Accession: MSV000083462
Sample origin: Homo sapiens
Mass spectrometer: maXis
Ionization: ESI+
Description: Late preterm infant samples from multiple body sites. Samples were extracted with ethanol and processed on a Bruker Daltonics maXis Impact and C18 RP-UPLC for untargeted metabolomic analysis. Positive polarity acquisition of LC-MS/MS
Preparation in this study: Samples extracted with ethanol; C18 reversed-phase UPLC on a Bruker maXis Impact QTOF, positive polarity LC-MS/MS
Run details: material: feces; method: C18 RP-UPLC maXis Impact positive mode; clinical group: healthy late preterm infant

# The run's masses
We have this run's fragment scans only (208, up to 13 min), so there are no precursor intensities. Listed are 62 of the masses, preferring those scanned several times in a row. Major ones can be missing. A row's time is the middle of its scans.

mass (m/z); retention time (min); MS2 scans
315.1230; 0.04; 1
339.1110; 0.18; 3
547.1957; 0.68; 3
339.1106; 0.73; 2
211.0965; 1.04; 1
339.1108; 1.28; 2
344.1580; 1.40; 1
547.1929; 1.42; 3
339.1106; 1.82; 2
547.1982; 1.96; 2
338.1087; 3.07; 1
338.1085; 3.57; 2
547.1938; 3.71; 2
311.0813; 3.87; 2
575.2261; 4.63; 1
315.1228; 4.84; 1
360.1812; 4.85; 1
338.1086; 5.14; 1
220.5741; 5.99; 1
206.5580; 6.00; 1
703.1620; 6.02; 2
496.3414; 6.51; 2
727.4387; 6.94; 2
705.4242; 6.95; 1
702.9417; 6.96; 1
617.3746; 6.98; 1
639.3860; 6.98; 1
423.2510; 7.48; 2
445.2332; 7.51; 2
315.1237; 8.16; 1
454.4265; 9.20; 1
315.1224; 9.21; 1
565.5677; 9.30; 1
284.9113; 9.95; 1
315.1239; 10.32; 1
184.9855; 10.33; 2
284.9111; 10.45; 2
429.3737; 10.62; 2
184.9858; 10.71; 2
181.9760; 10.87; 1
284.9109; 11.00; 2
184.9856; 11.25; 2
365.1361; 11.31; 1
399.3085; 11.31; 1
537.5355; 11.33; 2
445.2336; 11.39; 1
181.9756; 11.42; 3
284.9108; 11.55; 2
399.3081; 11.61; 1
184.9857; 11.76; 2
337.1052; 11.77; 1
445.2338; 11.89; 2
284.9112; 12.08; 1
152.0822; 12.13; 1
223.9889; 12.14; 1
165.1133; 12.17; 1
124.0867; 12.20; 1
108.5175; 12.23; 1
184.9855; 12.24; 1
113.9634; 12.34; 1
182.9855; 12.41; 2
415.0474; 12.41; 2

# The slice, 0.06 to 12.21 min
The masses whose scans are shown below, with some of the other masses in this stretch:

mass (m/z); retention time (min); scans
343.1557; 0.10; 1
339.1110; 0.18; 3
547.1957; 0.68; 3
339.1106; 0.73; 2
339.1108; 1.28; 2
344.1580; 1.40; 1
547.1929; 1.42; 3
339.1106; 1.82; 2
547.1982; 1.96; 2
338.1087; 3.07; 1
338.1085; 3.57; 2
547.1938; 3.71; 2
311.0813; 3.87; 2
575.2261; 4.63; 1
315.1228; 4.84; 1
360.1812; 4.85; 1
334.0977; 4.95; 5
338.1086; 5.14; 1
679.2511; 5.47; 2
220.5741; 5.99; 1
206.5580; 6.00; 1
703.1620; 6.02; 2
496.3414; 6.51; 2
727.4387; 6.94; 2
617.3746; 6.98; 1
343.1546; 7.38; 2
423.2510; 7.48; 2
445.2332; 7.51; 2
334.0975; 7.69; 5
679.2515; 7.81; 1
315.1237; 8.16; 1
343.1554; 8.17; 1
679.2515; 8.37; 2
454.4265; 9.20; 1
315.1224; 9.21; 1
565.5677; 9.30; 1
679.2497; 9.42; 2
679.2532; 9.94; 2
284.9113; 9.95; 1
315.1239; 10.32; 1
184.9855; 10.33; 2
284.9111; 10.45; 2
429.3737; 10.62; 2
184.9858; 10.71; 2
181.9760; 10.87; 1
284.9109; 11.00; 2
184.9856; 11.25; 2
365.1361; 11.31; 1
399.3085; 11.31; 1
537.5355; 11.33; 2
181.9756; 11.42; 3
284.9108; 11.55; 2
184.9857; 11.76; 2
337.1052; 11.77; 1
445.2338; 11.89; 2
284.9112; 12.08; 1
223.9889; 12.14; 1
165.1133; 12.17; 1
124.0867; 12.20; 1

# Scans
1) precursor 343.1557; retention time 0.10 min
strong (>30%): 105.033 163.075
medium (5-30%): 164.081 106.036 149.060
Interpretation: Di(propylene glycol) dibenzoate, CC(COCC(C)OC(=O)c1ccccc1)OC(=O)c1ccccc1 or a close isomer (C20H22O5, [M+H]+). Likely class: Benzene and substituted derivatives.
Peak formulas, by exact mass: 105.033 C7H5O+ | 149.060 C9H9O2+ (C11H14O3 lost) | 163.075 C10H11O2+ (C10H12O3 lost)
Candidates for C20H22O5 [M+H]+, with the chance of each: Di(propylene glycol) dibenzoate, CC(COCC(C)OC(=O)c1ccccc1)OC(=O)c1ccccc1 (0.30) | 2-(2-benzoyloxypropoxy)propyl benzoate, CC(COC(=O)c1ccccc1)OCC(C)OC(=O)c1ccccc1 (0.15) | 3-(3-benzoyloxypropoxy)propyl benzoate, O=C(OCCCOCCCOC(=O)c1ccccc1)c1ccccc1 (0.11) | 2-(1-benzoyloxypropan-2-yloxy)propyl benzoate, CC(COC(=O)c1ccccc1)OC(C)COC(=O)c1ccccc1 (0.06) | other (0.38)

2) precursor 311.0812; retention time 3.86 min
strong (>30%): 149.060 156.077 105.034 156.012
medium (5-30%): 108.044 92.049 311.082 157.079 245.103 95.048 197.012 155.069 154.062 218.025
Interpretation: Best ion formula, uncertain: C12H15N4O4S+.
Peak formulas, by exact mass: 92.049 C6H6N+ | 105.034 C7H5O+ | 108.044 C6H6NO+ | 149.060 C9H9O2+ (C3H6N4O2S lost) | 154.062 C6H8N3O2+ (C6H7NO2S lost) | 156.012 C6H6NO2S+ (C6H9N3O2 lost) | 156.077 C6H10N3O2+ (C6H5NO2S lost) | 197.012 C6H5N4O2S+ (C6H10O2 lost) | 245.103 C12H13N4O2+ (H2O2S lost) | 311.082 C12H15N4O4S+ (precursor)

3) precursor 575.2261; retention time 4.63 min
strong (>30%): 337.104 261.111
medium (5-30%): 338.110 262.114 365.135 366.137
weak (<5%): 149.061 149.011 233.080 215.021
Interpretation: Best ion formula, uncertain: C31H36NaO9+.

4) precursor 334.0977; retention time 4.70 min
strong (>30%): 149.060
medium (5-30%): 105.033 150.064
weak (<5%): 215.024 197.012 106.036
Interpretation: Formula: undetermined. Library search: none.

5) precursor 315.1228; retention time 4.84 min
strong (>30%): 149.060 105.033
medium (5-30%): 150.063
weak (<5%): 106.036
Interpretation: [M+H]+ of C18H18O5; best candidate, uncertain: Diethylene glycol dibenzoate, O=C(OCCOCCOC(=O)c1ccccc1)c1ccccc1.
Peak formulas, by exact mass: 105.033 C7H5O+ | 149.060 C9H9O2+ (C9H10O3 lost)
Candidates for C18H18O5 [M+H]+, with the chance of each: Diethylene glycol dibenzoate, O=C(OCCOCCOC(=O)c1ccccc1)c1ccccc1 (0.56) | other (0.44)

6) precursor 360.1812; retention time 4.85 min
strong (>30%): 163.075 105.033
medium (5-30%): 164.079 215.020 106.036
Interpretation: [M+NH4]+ of C20H22O5; best candidate, uncertain: Di(propylene glycol) dibenzoate, CC(COCC(C)OC(=O)c1ccccc1)OC(=O)c1ccccc1. Likely class: Benzene and substituted derivatives.
Peak formulas, by exact mass: 105.033 C7H5O+ | 163.075 C10H11O2+ (C10H15NO3 lost)
Candidates for C20H22O5 [M+NH4]+, with the chance of each: Di(propylene glycol) dibenzoate, CC(COCC(C)OC(=O)c1ccccc1)OC(=O)c1ccccc1 (0.63) | 2-(2-benzoyloxypropoxy)propyl benzoate, CC(COC(=O)c1ccccc1)OCC(C)OC(=O)c1ccccc1 (0.14) | 2-(1-benzoyloxypropan-2-yloxy)propyl benzoate, CC(COC(=O)c1ccccc1)OC(C)COC(=O)c1ccccc1 (0.06) | 3-(3-benzoyloxypropoxy)propyl benzoate, O=C(OCCCOCCCOC(=O)c1ccccc1)c1ccccc1 (0.04) | other (0.13)

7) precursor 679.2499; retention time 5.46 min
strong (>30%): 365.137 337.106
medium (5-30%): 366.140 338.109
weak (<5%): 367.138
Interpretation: Formula candidates: C29H43O18+, score 0.10. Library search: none.

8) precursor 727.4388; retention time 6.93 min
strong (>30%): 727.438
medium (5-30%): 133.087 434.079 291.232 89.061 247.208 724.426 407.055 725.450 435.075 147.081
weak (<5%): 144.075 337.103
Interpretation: Fragments with one fitting formula: 144.075 C5H10N3O2+, 89.061 C4H9O2+. Possible markers: 89.061 (polyethylene glycol unit). Formula: undetermined. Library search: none.

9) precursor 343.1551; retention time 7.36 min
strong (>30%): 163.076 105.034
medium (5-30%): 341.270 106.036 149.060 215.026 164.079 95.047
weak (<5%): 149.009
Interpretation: [M+H]+ of C20H22O5; best candidate, uncertain: Di(propylene glycol) dibenzoate, CC(COCC(C)OC(=O)c1ccccc1)OC(=O)c1ccccc1. Likely class: Benzene and substituted derivatives.
Peak formulas, by exact mass: 105.034 C7H5O+ | 149.060 C9H9O2+ (C11H14O3 lost) | 163.076 C10H11O2+ (C10H12O3 lost)
Candidates for C20H22O5 [M+H]+, with the chance of each: Di(propylene glycol) dibenzoate, CC(COCC(C)OC(=O)c1ccccc1)OC(=O)c1ccccc1 (0.60) | 2-(2-benzoyloxypropoxy)propyl benzoate, CC(COC(=O)c1ccccc1)OCC(C)OC(=O)c1ccccc1 (0.11) | 3-(3-benzoyloxypropoxy)propyl benzoate, O=C(OCCCOCCCOC(=O)c1ccccc1)c1ccccc1 (0.10) | 2-(1-benzoyloxypropan-2-yloxy)propyl benzoate, CC(COC(=O)c1ccccc1)OC(C)COC(=O)c1ccccc1 (0.09) | other (0.10)

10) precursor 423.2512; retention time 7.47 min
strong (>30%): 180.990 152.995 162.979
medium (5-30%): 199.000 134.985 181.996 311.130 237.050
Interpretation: [M+H]+ of C20H39O7P; best candidate, uncertain: dibutyl 2-dibutoxyphosphorylbutanedioate, CCCCOC(=O)CC(C(=O)OCCCC)P(=O)(OCCCC)OCCCC. This scan alone may not settle the call.
Peak formulas, by exact mass: 134.985 C3H4O4P+ | 152.995 C3H6O5P+ | 162.979 C4H4O5P+ | 180.990 C4H6O6P+ | 199.000 C4H8O7P+ | 237.050 C8H14O6P+ (C12H26O lost)
Candidates for C20H39O7P [M+H]+, with the chance of each: dibutyl 2-dibutoxyphosphorylbutanedioate, CCCCOC(=O)CC(C(=O)OCCCC)P(=O)(OCCCC)OCCCC (0.58) | other (0.42)

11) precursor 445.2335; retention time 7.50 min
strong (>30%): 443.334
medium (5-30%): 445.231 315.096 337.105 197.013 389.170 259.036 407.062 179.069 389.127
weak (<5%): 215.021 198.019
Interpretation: Appears at about the same time as scan 10, and the two masses fit one molecule, C20H39O7P, as [M+H]+ there and [M+Na]+ here. The ion is then C20H39NaO7P+.

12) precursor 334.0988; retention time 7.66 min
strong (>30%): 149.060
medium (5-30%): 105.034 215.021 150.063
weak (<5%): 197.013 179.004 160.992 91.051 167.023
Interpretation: Formula: undetermined. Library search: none.

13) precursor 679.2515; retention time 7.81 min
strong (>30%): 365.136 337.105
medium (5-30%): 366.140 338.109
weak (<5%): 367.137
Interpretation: Formula candidates: C40H39O10+, score 0.12. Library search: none.

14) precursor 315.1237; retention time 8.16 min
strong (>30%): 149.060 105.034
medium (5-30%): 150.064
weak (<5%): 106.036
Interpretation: [M+H]+ of C18H18O5; probably Diethylene glycol dibenzoate, O=C(OCCOCCOC(=O)c1ccccc1)c1ccccc1 or a near isomer.
Peak formulas, by exact mass: 105.034 C7H5O+ | 149.060 C9H9O2+ (C9H10O3 lost)
Candidates for C18H18O5 [M+H]+, with the chance of each: Diethylene glycol dibenzoate, O=C(OCCOCCOC(=O)c1ccccc1)c1ccccc1 (0.42) | other (0.58)

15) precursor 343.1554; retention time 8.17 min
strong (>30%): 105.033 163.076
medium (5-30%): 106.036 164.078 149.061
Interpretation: [M+H]+ of C20H22O5; best candidate, uncertain: Di(propylene glycol) dibenzoate, CC(COCC(C)OC(=O)c1ccccc1)OC(=O)c1ccccc1. Likely class: Benzene and substituted derivatives.
Peak formulas, by exact mass: 105.033 C7H5O+ | 149.061 C9H9O2+ (C11H14O3 lost) | 163.076 C10H11O2+ (C10H12O3 lost)
Candidates for C20H22O5 [M+H]+, with the chance of each: Di(propylene glycol) dibenzoate, CC(COCC(C)OC(=O)c1ccccc1)OC(=O)c1ccccc1 (0.61) | 2-(2-benzoyloxypropoxy)propyl benzoate, CC(COC(=O)c1ccccc1)OCC(C)OC(=O)c1ccccc1 (0.11) | 3-(3-benzoyloxypropoxy)propyl benzoate, O=C(OCCCOCCCOC(=O)c1ccccc1)c1ccccc1 (0.10) | 2-(1-benzoyloxypropan-2-yloxy)propyl benzoate, CC(COC(=O)c1ccccc1)OC(C)COC(=O)c1ccccc1 (0.09) | other (0.09)

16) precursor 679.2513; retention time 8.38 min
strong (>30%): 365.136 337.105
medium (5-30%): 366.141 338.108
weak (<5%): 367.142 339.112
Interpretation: Formula candidates: C40H39O10+, score 0.17. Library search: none.

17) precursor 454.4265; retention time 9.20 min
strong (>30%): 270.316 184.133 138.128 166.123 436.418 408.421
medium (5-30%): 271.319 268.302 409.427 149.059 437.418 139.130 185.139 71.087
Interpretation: Tentatively 10-(octadecylamino)-10-oxodecanoic acid, CCCCCCCCCCCCCCCCCCNC(=O)CCCCCCCCC(=O)O or a related isomer (C28H55NO3, [M+H]+). Likely class: Fatty Acyls.
Peak formulas, by exact mass: 71.087 C5H11+ | 138.128 C9H16N+ | 166.123 C10H16NO+ | 184.133 C10H18NO2+ | 268.302 C18H38N+ (C10H18O3 lost) | 270.316 C18H40N+ (C10H16O3 lost) | 408.421 C27H54NO+ (CH2O2 lost) | 436.418 C28H54NO2+ (H2O lost)

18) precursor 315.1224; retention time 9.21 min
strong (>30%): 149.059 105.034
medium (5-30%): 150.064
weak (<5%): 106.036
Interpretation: [M+H]+ of C18H18O5; probably Diethylene glycol dibenzoate, O=C(OCCOCCOC(=O)c1ccccc1)c1ccccc1 or a near isomer.
Peak formulas, by exact mass: 105.034 C7H5O+ | 149.059 C9H9O2+ (C9H10O3 lost)
Candidates for C18H18O5 [M+H]+, with the chance of each: Diethylene glycol dibenzoate, O=C(OCCOCCOC(=O)c1ccccc1)c1ccccc1 (0.42) | other (0.58)

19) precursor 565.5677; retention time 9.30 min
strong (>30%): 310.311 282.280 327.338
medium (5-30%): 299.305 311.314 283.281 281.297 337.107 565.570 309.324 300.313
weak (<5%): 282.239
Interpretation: [M+H]+ of C36H72N2O2; probably N-[2-(hexadecanoylamino)ethyl]octadecanamide, CCCCCCCCCCCCCCCCCC(=O)NCCNC(=O)CCCCCCCCCCCCCCC or a near isomer. Likely class: Fatty Acyls.
Peak formulas, by exact mass: 281.297 C18H37N2+ | 282.280 C18H36NO+ | 299.305 C18H39N2O+ | 309.324 C20H41N2+ | 310.311 C20H40NO+ | 327.338 C20H43N2O+ | 565.570 C36H73N2O2+ (precursor)

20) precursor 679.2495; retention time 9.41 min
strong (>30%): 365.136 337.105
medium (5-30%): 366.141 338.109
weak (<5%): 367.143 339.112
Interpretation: Formula candidates: C29H43O18+, score 0.10. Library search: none.

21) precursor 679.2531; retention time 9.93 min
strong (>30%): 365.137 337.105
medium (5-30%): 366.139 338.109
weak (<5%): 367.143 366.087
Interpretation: Formula candidates: C40H39O10+, score 0.15. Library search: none.

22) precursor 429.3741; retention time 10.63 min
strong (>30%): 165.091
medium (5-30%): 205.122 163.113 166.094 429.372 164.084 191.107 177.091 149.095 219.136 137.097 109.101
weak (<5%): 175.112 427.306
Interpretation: Ion formula C29H49O2+; adduct and structure open. Likely class: Prenol lipids.
Peak formulas, by exact mass: 109.101 C8H13+ | 137.097 C9H13O+ | 149.095 C10H13O+ | 163.113 C11H15O+ | 165.091 C10H13O2+ | 175.112 C12H15O+ | 177.091 C11H13O2+ | 191.107 C12H15O2+ | 205.122 C13H17O2+ | 219.136 C14H19O2+ | 429.372 C29H49O2+ (precursor)
Candidates for C29H48O2 [M+H]+, with the chance of each: Cc1c(C)c2c(c(C)c1O)CCC(C)(C=CCC(C)CCCC(C)CCCC(C)C)O2 (0.26) | other (0.74)

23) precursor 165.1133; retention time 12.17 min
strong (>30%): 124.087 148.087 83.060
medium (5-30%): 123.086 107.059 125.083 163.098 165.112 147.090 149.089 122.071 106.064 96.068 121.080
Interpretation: Best ion formula, uncertain: C8H13N4+.
Peak formulas, by exact mass: 83.060 C4H7N2+ (C4H6N2 lost) | 106.064 C7H8N+ (CH5N3 lost) | 107.059 C6H7N2+ (C2H6N2 lost) | 122.071 C6H8N3+ (C2H5N lost) | 124.087 C6H10N3+ (C2H3N lost) | 125.083 C5H9N4+ (C3H4 lost) | 148.087 C8H10N3+ (NH3 lost) | 165.112 C8H13N4+ (precursor)

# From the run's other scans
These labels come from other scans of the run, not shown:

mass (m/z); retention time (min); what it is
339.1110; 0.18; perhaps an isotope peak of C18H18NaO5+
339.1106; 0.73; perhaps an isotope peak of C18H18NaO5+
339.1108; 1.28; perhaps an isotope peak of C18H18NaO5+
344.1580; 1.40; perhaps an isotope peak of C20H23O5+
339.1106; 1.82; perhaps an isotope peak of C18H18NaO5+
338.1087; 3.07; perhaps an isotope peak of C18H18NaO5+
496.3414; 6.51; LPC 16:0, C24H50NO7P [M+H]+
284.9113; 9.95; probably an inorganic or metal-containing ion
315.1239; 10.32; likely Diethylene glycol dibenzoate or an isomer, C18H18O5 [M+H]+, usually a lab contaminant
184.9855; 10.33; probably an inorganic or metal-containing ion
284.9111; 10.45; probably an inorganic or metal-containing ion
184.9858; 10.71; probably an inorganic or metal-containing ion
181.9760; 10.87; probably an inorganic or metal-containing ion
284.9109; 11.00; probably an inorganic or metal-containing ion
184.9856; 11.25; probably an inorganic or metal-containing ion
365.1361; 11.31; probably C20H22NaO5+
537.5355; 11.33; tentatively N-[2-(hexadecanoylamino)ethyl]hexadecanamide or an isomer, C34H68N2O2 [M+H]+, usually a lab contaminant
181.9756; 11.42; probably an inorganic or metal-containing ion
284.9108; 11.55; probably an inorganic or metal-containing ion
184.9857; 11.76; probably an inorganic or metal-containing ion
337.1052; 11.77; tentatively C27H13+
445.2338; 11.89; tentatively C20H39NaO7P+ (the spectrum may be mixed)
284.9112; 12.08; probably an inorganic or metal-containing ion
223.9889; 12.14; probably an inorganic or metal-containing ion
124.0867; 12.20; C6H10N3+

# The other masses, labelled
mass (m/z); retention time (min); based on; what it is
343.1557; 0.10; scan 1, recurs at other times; Di(propylene glycol) dibenzoate or an isomer, C20H22O5 [M+H]+, usually a lab contaminant (perhaps background, or a peak's tail)
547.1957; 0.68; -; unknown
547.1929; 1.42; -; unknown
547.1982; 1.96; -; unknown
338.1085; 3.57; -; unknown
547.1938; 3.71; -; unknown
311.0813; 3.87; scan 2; tentatively C12H15N4O4S+
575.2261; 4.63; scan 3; tentatively C31H36NaO9+
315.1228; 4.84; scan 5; tentatively Diethylene glycol dibenzoate, C18H18O5 [M+H]+, usually a lab contaminant
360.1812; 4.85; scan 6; tentatively Di(propylene glycol) dibenzoate, C20H22O5 [M+NH4]+, usually a lab contaminant
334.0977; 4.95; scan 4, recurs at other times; unknown (perhaps background, or a peak's tail)
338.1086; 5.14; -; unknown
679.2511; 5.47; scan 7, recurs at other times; unknown (perhaps background, or a peak's tail)
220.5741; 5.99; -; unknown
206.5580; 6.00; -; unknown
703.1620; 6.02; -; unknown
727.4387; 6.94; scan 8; unknown
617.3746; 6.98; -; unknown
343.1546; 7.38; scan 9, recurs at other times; tentatively Di(propylene glycol) dibenzoate, C20H22O5 [M+H]+, usually a lab contaminant (perhaps background, or a peak's tail)
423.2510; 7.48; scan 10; tentatively dibutyl 2-dibutoxyphosphorylbutanedioate, C20H39O7P [M+H]+, usually a lab contaminant
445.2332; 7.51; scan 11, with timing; probably [M+Na]+ of the molecule that gives 423.2510 (tentatively dibutyl 2-dibutoxyphosphorylbutanedioate), usually a lab contaminant
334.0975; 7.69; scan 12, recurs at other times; unknown (perhaps background, or a peak's tail)
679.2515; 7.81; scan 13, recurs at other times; unknown (perhaps background, or a peak's tail)
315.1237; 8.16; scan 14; likely Diethylene glycol dibenzoate or an isomer, C18H18O5 [M+H]+, usually a lab contaminant
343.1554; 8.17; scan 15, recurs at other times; tentatively Di(propylene glycol) dibenzoate, C20H22O5 [M+H]+, usually a lab contaminant (perhaps background, or a peak's tail)
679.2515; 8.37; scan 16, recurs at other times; unknown (perhaps background, or a peak's tail)
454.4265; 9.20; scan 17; tentatively 10-(octadecylamino)-10-oxodecanoic acid or an isomer, C28H55NO3 [M+H]+, usually a lab contaminant
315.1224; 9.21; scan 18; likely Diethylene glycol dibenzoate or an isomer, C18H18O5 [M+H]+, usually a lab contaminant
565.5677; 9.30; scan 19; likely N-[2-(hexadecanoylamino)ethyl]octadecanamide or an isomer, C36H72N2O2 [M+H]+, usually a lab contaminant
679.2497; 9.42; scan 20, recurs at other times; unknown (perhaps background, or a peak's tail)
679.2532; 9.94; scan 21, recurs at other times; unknown (perhaps background, or a peak's tail)
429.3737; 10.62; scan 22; C29H49O2+
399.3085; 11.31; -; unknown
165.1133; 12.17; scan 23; tentatively C8H13N4+

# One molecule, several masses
- At 7.48 min, 2 masses probably come from one molecule, tentatively dibutyl 2-dibutoxyphosphorylbutanedioate (C20H39O7P), usually a lab contaminant: 423.2510 [M+H]+ and 445.2332 [M+Na]+.